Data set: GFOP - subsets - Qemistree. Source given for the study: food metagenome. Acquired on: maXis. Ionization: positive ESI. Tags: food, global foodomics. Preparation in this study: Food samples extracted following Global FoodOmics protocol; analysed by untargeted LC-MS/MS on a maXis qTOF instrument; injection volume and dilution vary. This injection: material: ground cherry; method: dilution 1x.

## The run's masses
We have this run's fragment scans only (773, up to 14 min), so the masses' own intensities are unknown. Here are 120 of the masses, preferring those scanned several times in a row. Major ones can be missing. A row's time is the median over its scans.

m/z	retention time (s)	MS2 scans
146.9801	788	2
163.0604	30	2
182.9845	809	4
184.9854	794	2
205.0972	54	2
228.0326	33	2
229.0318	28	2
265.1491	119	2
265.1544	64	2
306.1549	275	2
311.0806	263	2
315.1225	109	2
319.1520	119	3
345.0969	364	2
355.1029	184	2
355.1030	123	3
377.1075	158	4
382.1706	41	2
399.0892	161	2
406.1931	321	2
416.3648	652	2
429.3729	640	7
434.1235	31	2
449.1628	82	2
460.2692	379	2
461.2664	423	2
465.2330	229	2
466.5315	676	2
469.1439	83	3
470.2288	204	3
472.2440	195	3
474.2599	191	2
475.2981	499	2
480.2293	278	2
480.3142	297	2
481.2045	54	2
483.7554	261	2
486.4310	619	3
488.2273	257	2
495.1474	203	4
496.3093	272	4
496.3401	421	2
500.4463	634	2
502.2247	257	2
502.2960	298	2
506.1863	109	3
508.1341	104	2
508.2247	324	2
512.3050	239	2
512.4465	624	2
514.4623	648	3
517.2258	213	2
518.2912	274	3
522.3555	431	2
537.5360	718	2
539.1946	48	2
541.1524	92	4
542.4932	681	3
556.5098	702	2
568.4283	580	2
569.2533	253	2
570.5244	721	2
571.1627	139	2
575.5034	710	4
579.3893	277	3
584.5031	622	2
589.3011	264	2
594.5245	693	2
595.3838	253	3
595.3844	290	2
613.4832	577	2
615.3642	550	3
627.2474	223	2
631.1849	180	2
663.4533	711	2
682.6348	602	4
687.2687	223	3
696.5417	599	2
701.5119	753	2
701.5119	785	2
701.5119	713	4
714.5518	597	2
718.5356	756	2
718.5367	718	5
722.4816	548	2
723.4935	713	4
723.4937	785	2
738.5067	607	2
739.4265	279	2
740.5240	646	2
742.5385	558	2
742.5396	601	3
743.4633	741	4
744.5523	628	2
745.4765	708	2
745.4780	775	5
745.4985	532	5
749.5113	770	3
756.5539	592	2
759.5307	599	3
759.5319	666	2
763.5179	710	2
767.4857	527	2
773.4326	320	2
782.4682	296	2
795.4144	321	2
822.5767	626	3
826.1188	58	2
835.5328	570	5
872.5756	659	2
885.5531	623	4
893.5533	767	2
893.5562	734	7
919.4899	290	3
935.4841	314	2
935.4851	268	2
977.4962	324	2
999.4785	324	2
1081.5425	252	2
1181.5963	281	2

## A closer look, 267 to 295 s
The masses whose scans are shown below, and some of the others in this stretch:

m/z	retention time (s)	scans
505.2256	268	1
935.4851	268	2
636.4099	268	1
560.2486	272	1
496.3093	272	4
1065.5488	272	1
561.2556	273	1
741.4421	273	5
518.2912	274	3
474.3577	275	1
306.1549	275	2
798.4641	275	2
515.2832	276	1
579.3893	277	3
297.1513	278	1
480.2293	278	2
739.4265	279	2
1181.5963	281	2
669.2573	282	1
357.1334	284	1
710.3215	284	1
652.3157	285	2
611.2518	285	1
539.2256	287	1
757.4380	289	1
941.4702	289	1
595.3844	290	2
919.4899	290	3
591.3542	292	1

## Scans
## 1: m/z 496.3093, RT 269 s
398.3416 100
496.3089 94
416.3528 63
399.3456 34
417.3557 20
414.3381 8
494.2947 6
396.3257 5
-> Tentative composition C27H46NO5S+. Confidence 0.60. Class: Steroids and steroid derivatives.
Peak formulas, by exact mass: 396.3257 C27H42NO+; 398.3416 C27H44NO+ loss of H2O4S; 416.3528 C27H46NO2+ loss of SO3; 496.3089 precursor
Candidates for C27H45NO5S [M+H]+, with the chance of each: 0.10 CC(C)CCCC(C)C1CCC2C3CC(=NO)C4=CC(OS(=O)(=O)O)CCC4(C)C3CCC12C; 0.05 CC1CCC2C(C)C3CCC4C(CC5C4CC(O)C4CC(OS(=O)(=O)O)CCC45C)C3CN2C1 (in silico); 0.85 none of these

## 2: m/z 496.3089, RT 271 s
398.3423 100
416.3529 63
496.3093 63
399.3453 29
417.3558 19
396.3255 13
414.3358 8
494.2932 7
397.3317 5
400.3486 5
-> Tentative composition C27H46NO5S+. Confidence 0.60. Class: Steroids and steroid derivatives.
Peak formulas, by exact mass: 396.3255 C27H42NO+; 398.3423 C27H44NO+ loss of H2O4S; 414.3358 C27H44NO2+ loss of H2O3S; 416.3529 C27H46NO2+ loss of SO3; 496.3093 precursor
Candidates for C27H45NO5S [M+H]+, with the chance of each: 0.10 CC(C)CCCC(C)C1CCC2C3CC(=NO)C4=CC(OS(=O)(=O)O)CCC4(C)C3CCC12C; 0.05 CC1CCC2C(C)C3CCC4C(CC5C4CC(O)C4CC(OS(=O)(=O)O)CCC45C)C3CN2C1 (in silico); 0.85 none of these

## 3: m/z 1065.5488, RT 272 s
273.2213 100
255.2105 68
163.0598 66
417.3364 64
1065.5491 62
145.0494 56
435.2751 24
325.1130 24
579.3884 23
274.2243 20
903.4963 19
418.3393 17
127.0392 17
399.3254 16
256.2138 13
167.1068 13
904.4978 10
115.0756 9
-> Ion formula C51H85O23+; adduct and structure open. Confidence 1.00. Class: Steroids and steroid derivatives.
Peak formulas, by exact mass: 115.0756 C6H11O2+; 127.0392 C6H7O3+; 145.0494 C6H9O4+; 163.0598 C6H11O5+; 167.1068 C10H15O2+; 255.2105 C19H27+; 273.2213 C19H29O+; 325.1130 C12H21O10+; 399.3254 C27H43O2+; 417.3364 C27H45O3+; 435.2751 C25H39O6+; 903.4963 C45H75O18+; 1065.5491 precursor

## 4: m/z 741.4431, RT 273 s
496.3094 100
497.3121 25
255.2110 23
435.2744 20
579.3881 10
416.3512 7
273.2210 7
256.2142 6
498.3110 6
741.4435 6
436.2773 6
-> Tentative composition C39H65O13+.

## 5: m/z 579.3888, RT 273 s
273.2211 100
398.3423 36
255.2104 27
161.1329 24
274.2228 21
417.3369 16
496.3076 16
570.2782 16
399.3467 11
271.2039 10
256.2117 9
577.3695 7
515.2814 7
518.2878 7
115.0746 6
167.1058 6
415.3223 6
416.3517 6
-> Ion formula C33H55O8+; adduct and structure open. Confidence 0.94. Class: Steroids and steroid derivatives.
Peak formulas, by exact mass: 115.0746 C6H11O2+; 161.1329 C12H17+; 167.1058 C10H15O2+; 255.2104 C19H27+; 273.2211 C19H29O+; 417.3369 C27H45O3+
Candidates, with the chance of each: 0.11 Asparagoside B, CC(CCC1(O)OC2CC3C4CCC5CC(O)CCC5(C)C4CCC3(C)C2C1C)COC1OC(CO)C(O)C(O)C1O as [M+H-H2O]+; 0.04 CC1=C(CCC(C)COC2OC(CO)C(O)C(O)C2O)OC2CC3C4CCC5CC(O)CCC5(C)C4CCC3(C)C12 as [M+H]+ (in silico); 0.04 Timosaponin a1, CC1CCC2(OC1)OC1CC3C4CCC5CC(OC6OC(CO)C(O)C(O)C6O)CCC5(C)C4CCC3(C)C1C2C as [M+H]+; 0.03 CC1=C(CCC(C)COC(OC=CO)C(O)C(O)CO)OC2CC3C4CCC5CC(O)CCC5(C)C4CCC3(C)C12 as [M+H]+; 0.78 none of these

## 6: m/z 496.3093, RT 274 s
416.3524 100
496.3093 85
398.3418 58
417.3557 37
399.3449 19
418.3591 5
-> Tentative composition C27H46NO5S+. Confidence 0.60. Class: Steroids and steroid derivatives.
Peak formulas, by exact mass: 398.3418 C27H44NO+ loss of H2O4S; 416.3524 C27H46NO2+ loss of SO3; 496.3093 precursor
Candidates for C27H45NO5S [M+H]+, with the chance of each: 0.10 CC(C)CCCC(C)C1CCC2C3CC(=NO)C4=CC(OS(=O)(=O)O)CCC4(C)C3CCC12C; 0.05 CC1CCC2C(C)C3CCC4C(CC5C4CC(O)C4CC(OS(=O)(=O)O)CCC45C)C3CN2C1 (in silico); 0.85 none of these

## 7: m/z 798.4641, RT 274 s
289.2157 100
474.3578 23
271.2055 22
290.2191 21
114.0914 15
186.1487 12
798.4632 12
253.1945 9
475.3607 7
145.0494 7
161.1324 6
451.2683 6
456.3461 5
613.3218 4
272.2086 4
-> Likely formula C41H67NO14 ([M+H]+, ion C41H68NO14+). Confidence 0.77. Class: Steroids and steroid derivatives.
Peak formulas, by exact mass: 114.0914 C6H12NO+; 145.0494 C6H9O4+; 161.1324 C12H17+; 186.1487 C10H20NO2+; 253.1945 C19H25+; 271.2055 C19H27O+; 289.2157 C19H29O2+; 451.2683 C25H39O7+; 456.3461 C29H46NO3+; 474.3578 C29H48NO4+; 613.3218 C31H49O12+; 798.4632 precursor

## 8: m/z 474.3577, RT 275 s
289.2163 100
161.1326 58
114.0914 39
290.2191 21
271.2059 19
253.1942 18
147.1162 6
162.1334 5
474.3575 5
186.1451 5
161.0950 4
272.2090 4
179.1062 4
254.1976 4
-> Ion formula C29H48NO4+; adduct and structure open. Confidence 0.99. Class: Steroids and steroid derivatives.
Peak formulas, by exact mass: 114.0914 C6H12NO+; 147.1162 C11H15+; 161.1326 C12H17+; 179.1062 C11H15O2+; 253.1942 C19H25+; 271.2059 C19H27O+; 289.2163 C19H29O2+; 474.3575 precursor

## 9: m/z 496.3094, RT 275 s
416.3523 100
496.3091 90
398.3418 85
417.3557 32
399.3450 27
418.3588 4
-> Tentative composition C27H46NO5S+. Confidence 0.60. Class: Steroids and steroid derivatives.
Peak formulas, by exact mass: 398.3418 C27H44NO+ loss of H2O4S; 416.3523 C27H46NO2+ loss of SO3; 496.3091 precursor
Candidates for C27H45NO5S [M+H]+, with the chance of each: 0.10 CC(C)CCCC(C)C1CCC2C3CC(=NO)C4=CC(OS(=O)(=O)O)CCC4(C)C3CCC12C; 0.05 CC1CCC2C(C)C3CCC4C(CC5C4CC(O)C4CC(OS(=O)(=O)O)CCC45C)C3CN2C1 (in silico); 0.85 none of these

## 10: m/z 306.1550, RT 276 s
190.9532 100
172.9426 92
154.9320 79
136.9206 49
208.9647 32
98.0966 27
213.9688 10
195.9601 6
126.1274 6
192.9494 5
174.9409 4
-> Low-mass fragments fit 126.1274 C8H16N+, 98.0966 C6H12N+.

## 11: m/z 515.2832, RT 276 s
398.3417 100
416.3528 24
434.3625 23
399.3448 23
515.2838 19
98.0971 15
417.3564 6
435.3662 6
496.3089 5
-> Tentative composition C24H44NaO10+. A better scan would help confirm this. Much of the strong signal is not assigned to this ion.

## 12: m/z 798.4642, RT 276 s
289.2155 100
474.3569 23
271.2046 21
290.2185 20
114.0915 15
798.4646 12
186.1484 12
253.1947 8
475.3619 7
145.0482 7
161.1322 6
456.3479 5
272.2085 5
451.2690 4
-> Likely formula C41H67NO14 ([M+H]+, ion C41H68NO14+). Confidence 0.77. Class: Steroids and steroid derivatives.
Peak formulas, by exact mass: 114.0915 C6H12NO+; 161.1322 C12H17+; 186.1484 C10H20NO2+; 253.1947 C19H25+; 271.2046 C19H27O+; 289.2155 C19H29O2+; 451.2690 C25H39O7+; 456.3479 C29H46NO3+; 474.3569 C29H48NO4+; 798.4646 precursor

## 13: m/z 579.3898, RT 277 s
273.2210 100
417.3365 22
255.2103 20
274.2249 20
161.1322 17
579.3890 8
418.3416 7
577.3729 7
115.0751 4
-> Likely Timosaponin a1, CC1CCC2(OC1)OC1CC3C4CCC5CC(OC6OC(CO)C(O)C(O)C6O)CCC5(C)C4CCC3(C)C1C2C or a close isomer (C33H54O8, [M+H]+). Confidence 0.72.
Peak formulas, by exact mass: 115.0751 C6H11O2+; 161.1322 C12H17+; 255.2103 C19H27+; 273.2210 C19H29O+; 417.3365 C27H45O3+; 579.3890 precursor
Candidates, with the chance of each: 0.10 Timosaponin a1, CC1CCC2(OC1)OC1CC3C4CCC5CC(OC6OC(CO)C(O)C(O)C6O)CCC5(C)C4CCC3(C)C1C2C as [M+H]+; 0.07 Asparagoside B, CC(CCC1(O)OC2CC3C4CCC5CC(O)CCC5(C)C4CCC3(C)C2C1C)COC1OC(CO)C(O)C(O)C1O as [M+H-H2O]+; 0.83 none of these

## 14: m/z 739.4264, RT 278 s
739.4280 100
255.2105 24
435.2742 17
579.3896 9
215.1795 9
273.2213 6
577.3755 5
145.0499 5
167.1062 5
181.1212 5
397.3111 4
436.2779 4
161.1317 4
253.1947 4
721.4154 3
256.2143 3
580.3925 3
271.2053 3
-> Tentative composition C39H63O13+. Confidence 0.67. Class: Steroids and steroid derivatives.
Peak formulas, by exact mass: 145.0499 C6H9O4+; 161.1317 C12H17+; 167.1062 C10H15O2+; 215.1795 C16H23+; 253.1947 C19H25+; 255.2105 C19H27+; 271.2053 C19H27O+; 273.2213 C19H29O+; 397.3111 C27H41O2+; 435.2742 C25H39O6+; 579.3896 C33H55O8+; 721.4154 C39H61O12+ loss of H2O; 739.4280 precursor
Candidates for C39H62O13 [M+H]+, with the chance of each: 0.06 Melongoside F, CC1CCC2(OC1)OC1CC3C4CC=C5CC(OC6OC(CO)C(O)C(O)C6OC6OC(CO)C(O)C(O)C6O)CCC5(C)C4CCC3(C)C1C2C; 0.04 CC1=C(CCC(C)COC2OC(CO)C(O)C(O)C2O)OC2CC3C4CC=C5CC(OC6OC(CO)C(O)C(O)C6O)CCC5(C)C4CCC3(C)C12; 0.90 none of these

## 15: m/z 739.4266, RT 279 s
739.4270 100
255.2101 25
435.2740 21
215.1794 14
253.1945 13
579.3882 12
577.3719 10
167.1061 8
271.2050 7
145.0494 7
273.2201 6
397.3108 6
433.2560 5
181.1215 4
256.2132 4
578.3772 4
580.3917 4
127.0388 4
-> Tentative composition C39H63O13+. Confidence 0.67. Class: Steroids and steroid derivatives.
Peak formulas, by exact mass: 127.0388 C6H7O3+; 145.0494 C6H9O4+; 167.1061 C10H15O2+; 181.1215 C11H17O2+; 215.1794 C16H23+; 253.1945 C19H25+; 255.2101 C19H27+; 271.2050 C19H27O+; 273.2201 C19H29O+; 397.3108 C27H41O2+; 435.2740 C25H39O6+; 577.3719 C33H53O8+; 579.3882 C33H55O8+; 739.4270 precursor
Candidates for C39H62O13 [M+H]+, with the chance of each: 0.06 Melongoside F, CC1CCC2(OC1)OC1CC3C4CC=C5CC(OC6OC(CO)C(O)C(O)C6OC6OC(CO)C(O)C(O)C6O)CCC5(C)C4CCC3(C)C1C2C; 0.04 CC1=C(CCC(C)COC2OC(CO)C(O)C(O)C2O)OC2CC3C4CC=C5CC(OC6OC(CO)C(O)C(O)C6O)CCC5(C)C4CCC3(C)C12; 0.90 none of these

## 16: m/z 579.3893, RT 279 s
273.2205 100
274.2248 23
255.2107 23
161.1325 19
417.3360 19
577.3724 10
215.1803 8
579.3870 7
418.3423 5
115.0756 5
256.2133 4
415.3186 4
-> Likely Timosaponin a1, CC1CCC2(OC1)OC1CC3C4CCC5CC(OC6OC(CO)C(O)C(O)C6O)CCC5(C)C4CCC3(C)C1C2C or a close isomer (C33H54O8, [M+H]+). Confidence 0.70.
Peak formulas, by exact mass: 115.0756 C6H11O2+; 161.1325 C12H17+; 215.1803 C16H23+; 255.2107 C19H27+; 273.2205 C19H29O+; 417.3360 C27H45O3+; 579.3870 precursor
Candidates, with the chance of each: 0.10 Timosaponin a1, CC1CCC2(OC1)OC1CC3C4CCC5CC(OC6OC(CO)C(O)C(O)C6O)CCC5(C)C4CCC3(C)C1C2C as [M+H]+; 0.07 Asparagoside B, CC(CCC1(O)OC2CC3C4CCC5CC(O)CCC5(C)C4CCC3(C)C2C1C)COC1OC(CO)C(O)C(O)C1O as [M+H-H2O]+; 0.83 none of these

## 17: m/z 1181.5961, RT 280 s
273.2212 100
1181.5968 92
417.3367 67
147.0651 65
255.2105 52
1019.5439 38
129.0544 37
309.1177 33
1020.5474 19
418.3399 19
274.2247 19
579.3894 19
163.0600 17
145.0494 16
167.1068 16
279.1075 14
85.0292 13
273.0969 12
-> Ion formula C56H93O26+; adduct and structure open. Confidence 0.99. Class: Steroids and steroid derivatives.
Peak formulas, by exact mass: 85.0292 C4H5O2+; 129.0544 C6H9O3+; 145.0494 C6H9O4+; 147.0651 C6H11O4+; 163.0600 C6H11O5+; 167.1068 C10H15O2+; 255.2105 C19H27+; 273.0969 C12H17O7+; 273.2212 C19H29O+; 279.1075 C11H19O8+; 309.1177 C12H21O9+; 417.3367 C27H45O3+; 1019.5439 C50H83O21+; 1020.5474 C50H84O21+•; 1181.5968 precursor

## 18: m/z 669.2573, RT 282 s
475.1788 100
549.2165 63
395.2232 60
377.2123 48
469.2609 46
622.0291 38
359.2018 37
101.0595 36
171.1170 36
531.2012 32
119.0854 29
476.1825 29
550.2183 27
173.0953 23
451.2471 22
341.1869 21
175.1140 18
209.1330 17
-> Low-mass fragments fit 171.1170 C13H15+, 119.0854 C9H11+, 101.0595 C5H9O2+.

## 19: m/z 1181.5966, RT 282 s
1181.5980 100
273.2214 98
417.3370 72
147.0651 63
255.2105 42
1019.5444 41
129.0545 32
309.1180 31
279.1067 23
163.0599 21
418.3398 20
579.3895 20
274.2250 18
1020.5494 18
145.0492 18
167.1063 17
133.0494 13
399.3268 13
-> Ion formula C56H93O26+; adduct and structure open. Confidence 0.99. Class: Steroids and steroid derivatives.
Peak formulas, by exact mass: 129.0545 C6H9O3+; 133.0494 C5H9O4+; 145.0492 C6H9O4+; 147.0651 C6H11O4+; 163.0599 C6H11O5+; 167.1063 C10H15O2+; 255.2105 C19H27+; 273.2214 C19H29O+; 279.1067 C11H19O8+; 309.1180 C12H21O9+; 399.3268 C27H43O2+; 417.3370 C27H45O3+; 1019.5444 C50H83O21+; 1181.5980 precursor

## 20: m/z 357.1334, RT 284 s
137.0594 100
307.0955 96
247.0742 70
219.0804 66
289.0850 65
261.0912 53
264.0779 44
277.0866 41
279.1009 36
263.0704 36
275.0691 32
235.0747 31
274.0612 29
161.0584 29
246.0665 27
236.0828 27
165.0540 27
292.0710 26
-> Tentatively Balanophonin, COc1cc(C2Oc3c(OC)cc(C=CC=O)cc3C2CO)ccc1O or a related isomer (C20H20O6, [M+H]+). Confidence 0.51.
Peak formulas, by exact mass: 137.0594 C8H9O2+; 165.0540 C9H9O3+; 219.0804 C16H11O+; 235.0747 C16H11O2+; 236.0828 C16H12O2+•; 246.0665 C17H10O2+•; 247.0742 C17H11O2+; 261.0912 C18H13O2+; 263.0704 C17H11O3+; 264.0779 C17H12O3+•; 274.0612 C18H10O3+•; 275.0691 C18H11O3+; 277.0866 C18H13O3+; 279.1009 C18H15O3+ loss of C2H6O3; 289.0850 C19H13O3+; 307.0955 C19H15O4+
Candidates for C20H20O6 [M+H]+, with the chance of each: 0.41 Balanophonin, COc1cc(C2Oc3c(OC)cc(C=CC=O)cc3C2CO)ccc1O; 0.04 COc1cc2c(cc1O)-c1c(OC)cc(C=CC=O)cc1C(CO)C2O; 0.55 none of these

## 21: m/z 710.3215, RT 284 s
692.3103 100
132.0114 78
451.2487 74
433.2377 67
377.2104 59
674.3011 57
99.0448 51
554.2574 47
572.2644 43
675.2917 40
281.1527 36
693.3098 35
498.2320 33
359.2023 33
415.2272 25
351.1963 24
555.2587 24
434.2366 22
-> Precursor loses H2O to 692.3103, 2 H2O to 674.3011.

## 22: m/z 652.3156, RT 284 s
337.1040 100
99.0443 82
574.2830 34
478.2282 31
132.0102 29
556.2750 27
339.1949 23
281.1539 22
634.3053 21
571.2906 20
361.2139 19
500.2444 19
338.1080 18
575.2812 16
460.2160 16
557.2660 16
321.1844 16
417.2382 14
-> Formula C32H39F2N9O4 ([M+H]+), rings plus double bonds: 17. No structure assigned.
Peak formulas, by exact mass: 99.0443 C5H7O2+; 132.0102 CH4F2NO4+; 460.2160 C23H28F2N5O3+; 500.2444 C29H31FN5O2+; 556.2750 C30H32F2N9+; 571.2906 C31H37N7O4+•; 575.2812 C31H35F2N7O2+•; 634.3053 C32H38F2N9O3+ loss of H2O

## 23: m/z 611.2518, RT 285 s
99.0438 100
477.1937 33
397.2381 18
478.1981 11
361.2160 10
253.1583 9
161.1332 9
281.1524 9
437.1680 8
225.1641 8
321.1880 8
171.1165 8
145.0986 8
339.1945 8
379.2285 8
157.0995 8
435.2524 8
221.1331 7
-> Low-mass fragments fit 171.1165 C13H15+, 99.0438 C5H7O2+.

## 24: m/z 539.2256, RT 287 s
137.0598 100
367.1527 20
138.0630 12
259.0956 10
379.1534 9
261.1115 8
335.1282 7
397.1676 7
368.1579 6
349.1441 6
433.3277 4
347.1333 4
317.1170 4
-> Likely formula C30H34O9 ([M+H]+, ion C30H35O9+). Confidence 0.94.
Peak formulas, by exact mass: 137.0598 C8H9O2+; 259.0956 C15H15O4+; 261.1115 C15H17O4+; 317.1170 C21H17O3+; 335.1282 C21H19O4+; 347.1333 C15H23O9+; 349.1441 C22H21O4+; 367.1527 C22H23O5+; 379.1534 C23H23O5+
Candidates for C30H34O9 [M+H]+, with the chance of each: 0.06 COc1cc(CC(CO)c2cc(CC3COC(=O)C3Cc3ccc(O)c(OC)c3)cc(OC)c2O)ccc1O (in silico); 0.05 Spathulatol, COc1cc(C2Oc3c(OC)cc4c(c3C2CO)C(c2ccc(O)c(OC)c2)C(CO)C(CO)C4)ccc1O; 0.89 none of these

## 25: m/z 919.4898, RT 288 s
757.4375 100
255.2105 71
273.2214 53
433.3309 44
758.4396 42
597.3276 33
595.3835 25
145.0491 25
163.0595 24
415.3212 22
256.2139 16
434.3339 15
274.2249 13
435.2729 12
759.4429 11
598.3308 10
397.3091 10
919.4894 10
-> Likely formula C45H74O19 ([M+H]+, ion C45H75O19+). Confidence 0.76. Class: Steroids and steroid derivatives.
Peak formulas, by exact mass: 145.0491 C6H9O4+; 163.0595 C6H11O5+; 255.2105 C19H27+; 273.2214 C19H29O+; 397.3091 C27H41O2+; 415.3212 C27H43O3+; 433.3309 C27H45O4+; 435.2729 C25H39O6+; 595.3835 C33H55O9+; 597.3276 C31H49O11+; 757.4375 C39H65O14+; 919.4894 precursor

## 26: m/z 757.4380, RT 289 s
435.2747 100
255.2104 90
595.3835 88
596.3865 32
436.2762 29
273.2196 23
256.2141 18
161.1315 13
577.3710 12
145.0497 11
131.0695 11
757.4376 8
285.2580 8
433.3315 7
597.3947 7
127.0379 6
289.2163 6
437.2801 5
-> Likely formula C39H64O14 ([M+H]+, ion C39H65O14+). Confidence 0.94. Class: Steroids and steroid derivatives.
Peak formulas, by exact mass: 127.0379 C6H7O3+; 131.0695 C6H11O3+; 145.0497 C6H9O4+; 161.1315 C12H17+; 255.2104 C19H27+; 285.2580 C21H33+; 289.2163 C19H29O2+; 433.3315 C27H45O4+; 435.2747 C25H39O6+; 577.3710 C33H53O8+; 595.3835 C33H55O9+; 757.4376 precursor

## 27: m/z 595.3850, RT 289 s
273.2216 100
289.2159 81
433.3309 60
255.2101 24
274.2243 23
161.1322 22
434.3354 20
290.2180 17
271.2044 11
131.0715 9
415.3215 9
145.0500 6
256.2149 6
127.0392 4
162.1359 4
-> Likely formula C33H54O9 ([M+H]+, ion C33H55O9+). Confidence 0.93. Class: Steroids and steroid derivatives.
Peak formulas, by exact mass: 127.0392 C6H7O3+; 145.0500 C6H9O4+; 161.1322 C12H17+; 255.2101 C19H27+; 271.2044 C19H27O+; 273.2216 C19H29O+; 289.2159 C19H29O2+; 415.3215 C27H43O3+; 433.3309 C27H45O4+

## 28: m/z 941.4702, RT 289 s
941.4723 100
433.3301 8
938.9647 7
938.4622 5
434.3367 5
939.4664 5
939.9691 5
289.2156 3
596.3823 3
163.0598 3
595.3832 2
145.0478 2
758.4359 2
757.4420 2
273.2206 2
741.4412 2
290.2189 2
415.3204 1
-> Comes out with scan 25, and together they fit one molecule, C45H74O19, as [M+H]+ there and [M+Na]+ here. That would make the ion C45H74NaO19+.

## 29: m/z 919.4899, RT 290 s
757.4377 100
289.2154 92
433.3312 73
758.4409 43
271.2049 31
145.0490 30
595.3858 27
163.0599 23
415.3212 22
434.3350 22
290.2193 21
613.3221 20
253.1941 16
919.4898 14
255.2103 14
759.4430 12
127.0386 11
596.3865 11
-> Ion formula C45H75O19+; adduct and structure open. Confidence 0.95. Class: Steroids and steroid derivatives.
Peak formulas, by exact mass: 127.0386 C6H7O3+; 145.0490 C6H9O4+; 163.0599 C6H11O5+; 253.1941 C19H25+; 255.2103 C19H27+; 271.2049 C19H27O+; 289.2154 C19H29O2+; 415.3212 C27H43O3+; 433.3312 C27H45O4+; 595.3858 C33H55O9+; 613.3221 C31H49O12+; 757.4377 C39H65O14+; 919.4898 precursor

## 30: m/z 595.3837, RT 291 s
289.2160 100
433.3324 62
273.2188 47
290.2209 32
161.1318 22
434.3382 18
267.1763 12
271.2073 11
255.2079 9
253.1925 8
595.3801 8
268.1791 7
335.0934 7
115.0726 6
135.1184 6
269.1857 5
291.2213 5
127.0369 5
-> Likely formula C33H54O9 ([M+H]+, ion C33H55O9+). Confidence 0.92. Class: Steroids and steroid derivatives. A better scan would help confirm this.
Peak formulas, by exact mass: 161.1318 C12H17+; 289.2160 C19H29O2+; 433.3324 C27H45O4+; 595.3801 precursor

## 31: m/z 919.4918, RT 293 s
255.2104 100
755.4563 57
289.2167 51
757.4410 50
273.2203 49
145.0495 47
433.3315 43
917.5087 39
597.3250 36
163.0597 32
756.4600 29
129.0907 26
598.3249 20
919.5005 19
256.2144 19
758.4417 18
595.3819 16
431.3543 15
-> Likely formula C45H74O19 ([M+H]+, ion C45H75O19+). Confidence 0.74. Class: Steroids and steroid derivatives.
Peak formulas, by exact mass: 129.0907 C7H13O2+; 145.0495 C6H9O4+; 163.0597 C6H11O5+; 255.2104 C19H27+; 273.2203 C19H29O+; 289.2167 C19H29O2+; 433.3315 C27H45O4+; 595.3819 C33H55O9+; 597.3250 C31H49O11+; 755.4563 C40H67O13+

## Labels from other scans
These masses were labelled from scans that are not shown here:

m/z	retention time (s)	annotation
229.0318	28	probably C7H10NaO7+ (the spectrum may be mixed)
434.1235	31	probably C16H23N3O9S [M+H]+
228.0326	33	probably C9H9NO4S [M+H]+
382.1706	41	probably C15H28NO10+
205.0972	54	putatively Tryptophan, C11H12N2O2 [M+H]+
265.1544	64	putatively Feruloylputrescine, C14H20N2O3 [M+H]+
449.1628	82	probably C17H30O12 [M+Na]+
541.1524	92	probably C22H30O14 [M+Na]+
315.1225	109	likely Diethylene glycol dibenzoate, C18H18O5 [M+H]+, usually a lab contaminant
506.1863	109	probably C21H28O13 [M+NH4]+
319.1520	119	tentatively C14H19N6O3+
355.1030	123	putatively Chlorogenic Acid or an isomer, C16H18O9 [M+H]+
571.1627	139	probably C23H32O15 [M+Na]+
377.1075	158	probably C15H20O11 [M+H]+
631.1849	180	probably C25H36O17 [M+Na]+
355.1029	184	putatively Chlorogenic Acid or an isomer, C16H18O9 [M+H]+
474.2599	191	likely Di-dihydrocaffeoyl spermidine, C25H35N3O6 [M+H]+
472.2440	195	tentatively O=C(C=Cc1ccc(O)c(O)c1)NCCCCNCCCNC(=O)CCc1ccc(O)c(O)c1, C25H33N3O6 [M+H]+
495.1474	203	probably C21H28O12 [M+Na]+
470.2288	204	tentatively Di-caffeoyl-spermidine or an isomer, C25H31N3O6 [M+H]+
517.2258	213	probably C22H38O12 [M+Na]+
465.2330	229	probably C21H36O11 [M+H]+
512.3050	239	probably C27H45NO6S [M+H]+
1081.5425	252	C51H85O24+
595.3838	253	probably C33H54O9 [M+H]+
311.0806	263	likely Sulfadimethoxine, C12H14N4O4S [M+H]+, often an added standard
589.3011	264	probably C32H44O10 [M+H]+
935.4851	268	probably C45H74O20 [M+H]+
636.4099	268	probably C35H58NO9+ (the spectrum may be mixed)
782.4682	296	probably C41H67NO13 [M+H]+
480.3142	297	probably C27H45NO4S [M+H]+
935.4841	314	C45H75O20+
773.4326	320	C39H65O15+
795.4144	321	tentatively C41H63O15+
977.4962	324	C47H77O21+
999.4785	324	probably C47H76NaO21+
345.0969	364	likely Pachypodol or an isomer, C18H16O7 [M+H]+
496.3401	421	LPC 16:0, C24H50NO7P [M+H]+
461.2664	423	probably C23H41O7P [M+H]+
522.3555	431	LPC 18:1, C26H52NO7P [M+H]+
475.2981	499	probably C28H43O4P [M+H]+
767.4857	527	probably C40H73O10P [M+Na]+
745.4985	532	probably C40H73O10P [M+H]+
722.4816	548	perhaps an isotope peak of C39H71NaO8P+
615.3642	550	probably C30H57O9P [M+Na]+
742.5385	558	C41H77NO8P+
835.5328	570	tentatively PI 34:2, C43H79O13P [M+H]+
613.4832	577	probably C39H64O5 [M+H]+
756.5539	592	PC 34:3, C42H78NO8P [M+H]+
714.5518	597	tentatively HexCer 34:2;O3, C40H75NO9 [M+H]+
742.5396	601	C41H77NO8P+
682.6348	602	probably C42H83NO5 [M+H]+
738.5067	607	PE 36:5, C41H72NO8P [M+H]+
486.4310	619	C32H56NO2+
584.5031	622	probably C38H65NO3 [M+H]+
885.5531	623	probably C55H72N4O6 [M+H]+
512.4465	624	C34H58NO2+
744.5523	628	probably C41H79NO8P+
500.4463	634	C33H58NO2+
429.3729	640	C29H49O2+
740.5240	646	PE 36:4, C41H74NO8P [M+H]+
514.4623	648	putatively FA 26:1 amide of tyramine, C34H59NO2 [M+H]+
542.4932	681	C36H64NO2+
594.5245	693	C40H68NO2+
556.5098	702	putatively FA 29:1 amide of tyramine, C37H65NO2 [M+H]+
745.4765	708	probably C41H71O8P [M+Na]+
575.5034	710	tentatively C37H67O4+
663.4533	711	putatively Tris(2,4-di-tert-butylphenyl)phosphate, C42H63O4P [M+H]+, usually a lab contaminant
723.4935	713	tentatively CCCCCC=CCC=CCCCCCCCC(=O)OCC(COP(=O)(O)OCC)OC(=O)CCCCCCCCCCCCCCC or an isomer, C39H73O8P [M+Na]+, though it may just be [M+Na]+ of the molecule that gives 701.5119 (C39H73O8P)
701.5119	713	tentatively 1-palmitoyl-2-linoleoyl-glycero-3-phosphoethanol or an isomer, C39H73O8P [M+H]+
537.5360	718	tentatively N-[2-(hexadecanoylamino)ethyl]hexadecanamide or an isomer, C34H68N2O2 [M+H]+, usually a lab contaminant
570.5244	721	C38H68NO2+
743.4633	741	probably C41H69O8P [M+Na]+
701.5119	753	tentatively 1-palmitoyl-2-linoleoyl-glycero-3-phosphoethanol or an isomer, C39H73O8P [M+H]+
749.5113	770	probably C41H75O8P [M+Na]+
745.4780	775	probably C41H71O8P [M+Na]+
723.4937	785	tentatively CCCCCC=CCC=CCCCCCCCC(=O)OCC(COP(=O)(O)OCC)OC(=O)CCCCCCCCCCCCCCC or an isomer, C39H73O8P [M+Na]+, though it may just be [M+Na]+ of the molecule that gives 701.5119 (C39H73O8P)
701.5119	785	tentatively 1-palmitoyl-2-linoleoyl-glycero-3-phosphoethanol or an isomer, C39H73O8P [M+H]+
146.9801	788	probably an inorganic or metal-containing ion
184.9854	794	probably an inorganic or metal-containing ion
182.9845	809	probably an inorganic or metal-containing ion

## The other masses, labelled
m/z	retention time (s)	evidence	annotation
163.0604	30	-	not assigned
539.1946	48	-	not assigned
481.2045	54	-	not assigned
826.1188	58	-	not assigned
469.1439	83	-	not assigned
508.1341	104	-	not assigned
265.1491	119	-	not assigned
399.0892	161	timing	probably [M+Na]+ of the molecule that gives 377.1075 (C15H20O11)
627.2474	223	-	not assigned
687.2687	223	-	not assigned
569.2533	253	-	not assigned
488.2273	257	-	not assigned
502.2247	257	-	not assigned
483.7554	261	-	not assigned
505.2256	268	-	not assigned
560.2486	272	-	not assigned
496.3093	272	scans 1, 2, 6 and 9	tentatively C27H46NO5S+
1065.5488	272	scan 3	C51H85O23+
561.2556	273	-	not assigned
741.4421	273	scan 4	tentatively C39H65O13+
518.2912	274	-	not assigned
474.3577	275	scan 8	C29H48NO4+
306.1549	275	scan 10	not assigned
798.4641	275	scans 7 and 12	probably C41H67NO14 [M+H]+
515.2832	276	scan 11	tentatively C24H44NaO10+ (the spectrum may be mixed)
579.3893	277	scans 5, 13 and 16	likely Timosaponin a1 or an isomer, C33H54O8 [M+H]+
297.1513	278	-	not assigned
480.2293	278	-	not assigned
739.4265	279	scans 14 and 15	tentatively C39H63O13+
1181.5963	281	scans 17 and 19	C56H93O26+
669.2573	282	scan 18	not assigned
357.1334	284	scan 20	tentatively Balanophonin or an isomer, C20H20O6 [M+H]+
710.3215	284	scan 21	not assigned
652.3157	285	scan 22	probably C32H39F2N9O4 [M+H]+
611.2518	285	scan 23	not assigned
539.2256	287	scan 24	probably C30H34O9 [M+H]+
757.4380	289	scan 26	probably C39H64O14 [M+H]+
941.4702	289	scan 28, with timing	probably [M+Na]+ of the molecule that gives 919.4899 (C45H74O19)
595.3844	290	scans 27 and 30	probably C33H54O9 [M+H]+
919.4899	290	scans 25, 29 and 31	probably C45H74O19 [M+H]+
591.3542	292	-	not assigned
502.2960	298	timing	probably [M+Na]+ of the molecule that gives 480.3142 (C27H45NO4S)
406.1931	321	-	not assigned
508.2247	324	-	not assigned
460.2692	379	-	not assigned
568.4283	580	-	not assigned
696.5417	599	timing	probably [M+H-H2O]+ of the molecule that gives 714.5518 (tentatively HexCer 34:2;O3)
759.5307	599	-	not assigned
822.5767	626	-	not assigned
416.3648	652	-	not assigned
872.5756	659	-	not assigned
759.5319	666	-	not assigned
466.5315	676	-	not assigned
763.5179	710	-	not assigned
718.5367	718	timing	probably [M+NH4]+ of the molecule that gives 701.5119 (C39H73O8P)
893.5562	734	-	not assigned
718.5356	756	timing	probably [M+NH4]+ of the molecule that gives 701.5119 (C39H73O8P)
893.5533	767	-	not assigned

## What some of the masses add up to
- At 158 s, 2 masses probably come from one molecule, C15H20O11: 377.1075 [M+H]+ and 399.0892 [M+Na]+.
- At 290 s, 2 masses probably come from one molecule, C45H74O19: 919.4899 [M+H]+ and 941.4702 [M+Na]+.
- At 297 s, 2 masses probably come from one molecule, C27H45NO4S: 480.3142 [M+H]+ and 502.2960 [M+Na]+.
- At 597 s, 2 masses probably come from one molecule, tentatively HexCer 34:2;O3 (C40H75NO9): 714.5518 [M+H]+ and 696.5417 [M+H-H2O]+.
- At 713 s, 2 masses probably come from one molecule, tentatively 1-palmitoyl-2-linoleoyl-glycero-3-phosphoethanol or an isomer (C39H73O8P): 701.5119 [M+H]+ and 718.5367 [M+NH4]+.
- At 753 s, 2 masses probably come from one molecule, tentatively 1-palmitoyl-2-linoleoyl-glycero-3-phosphoethanol or an isomer (C39H73O8P): 701.5119 [M+H]+ and 718.5356 [M+NH4]+.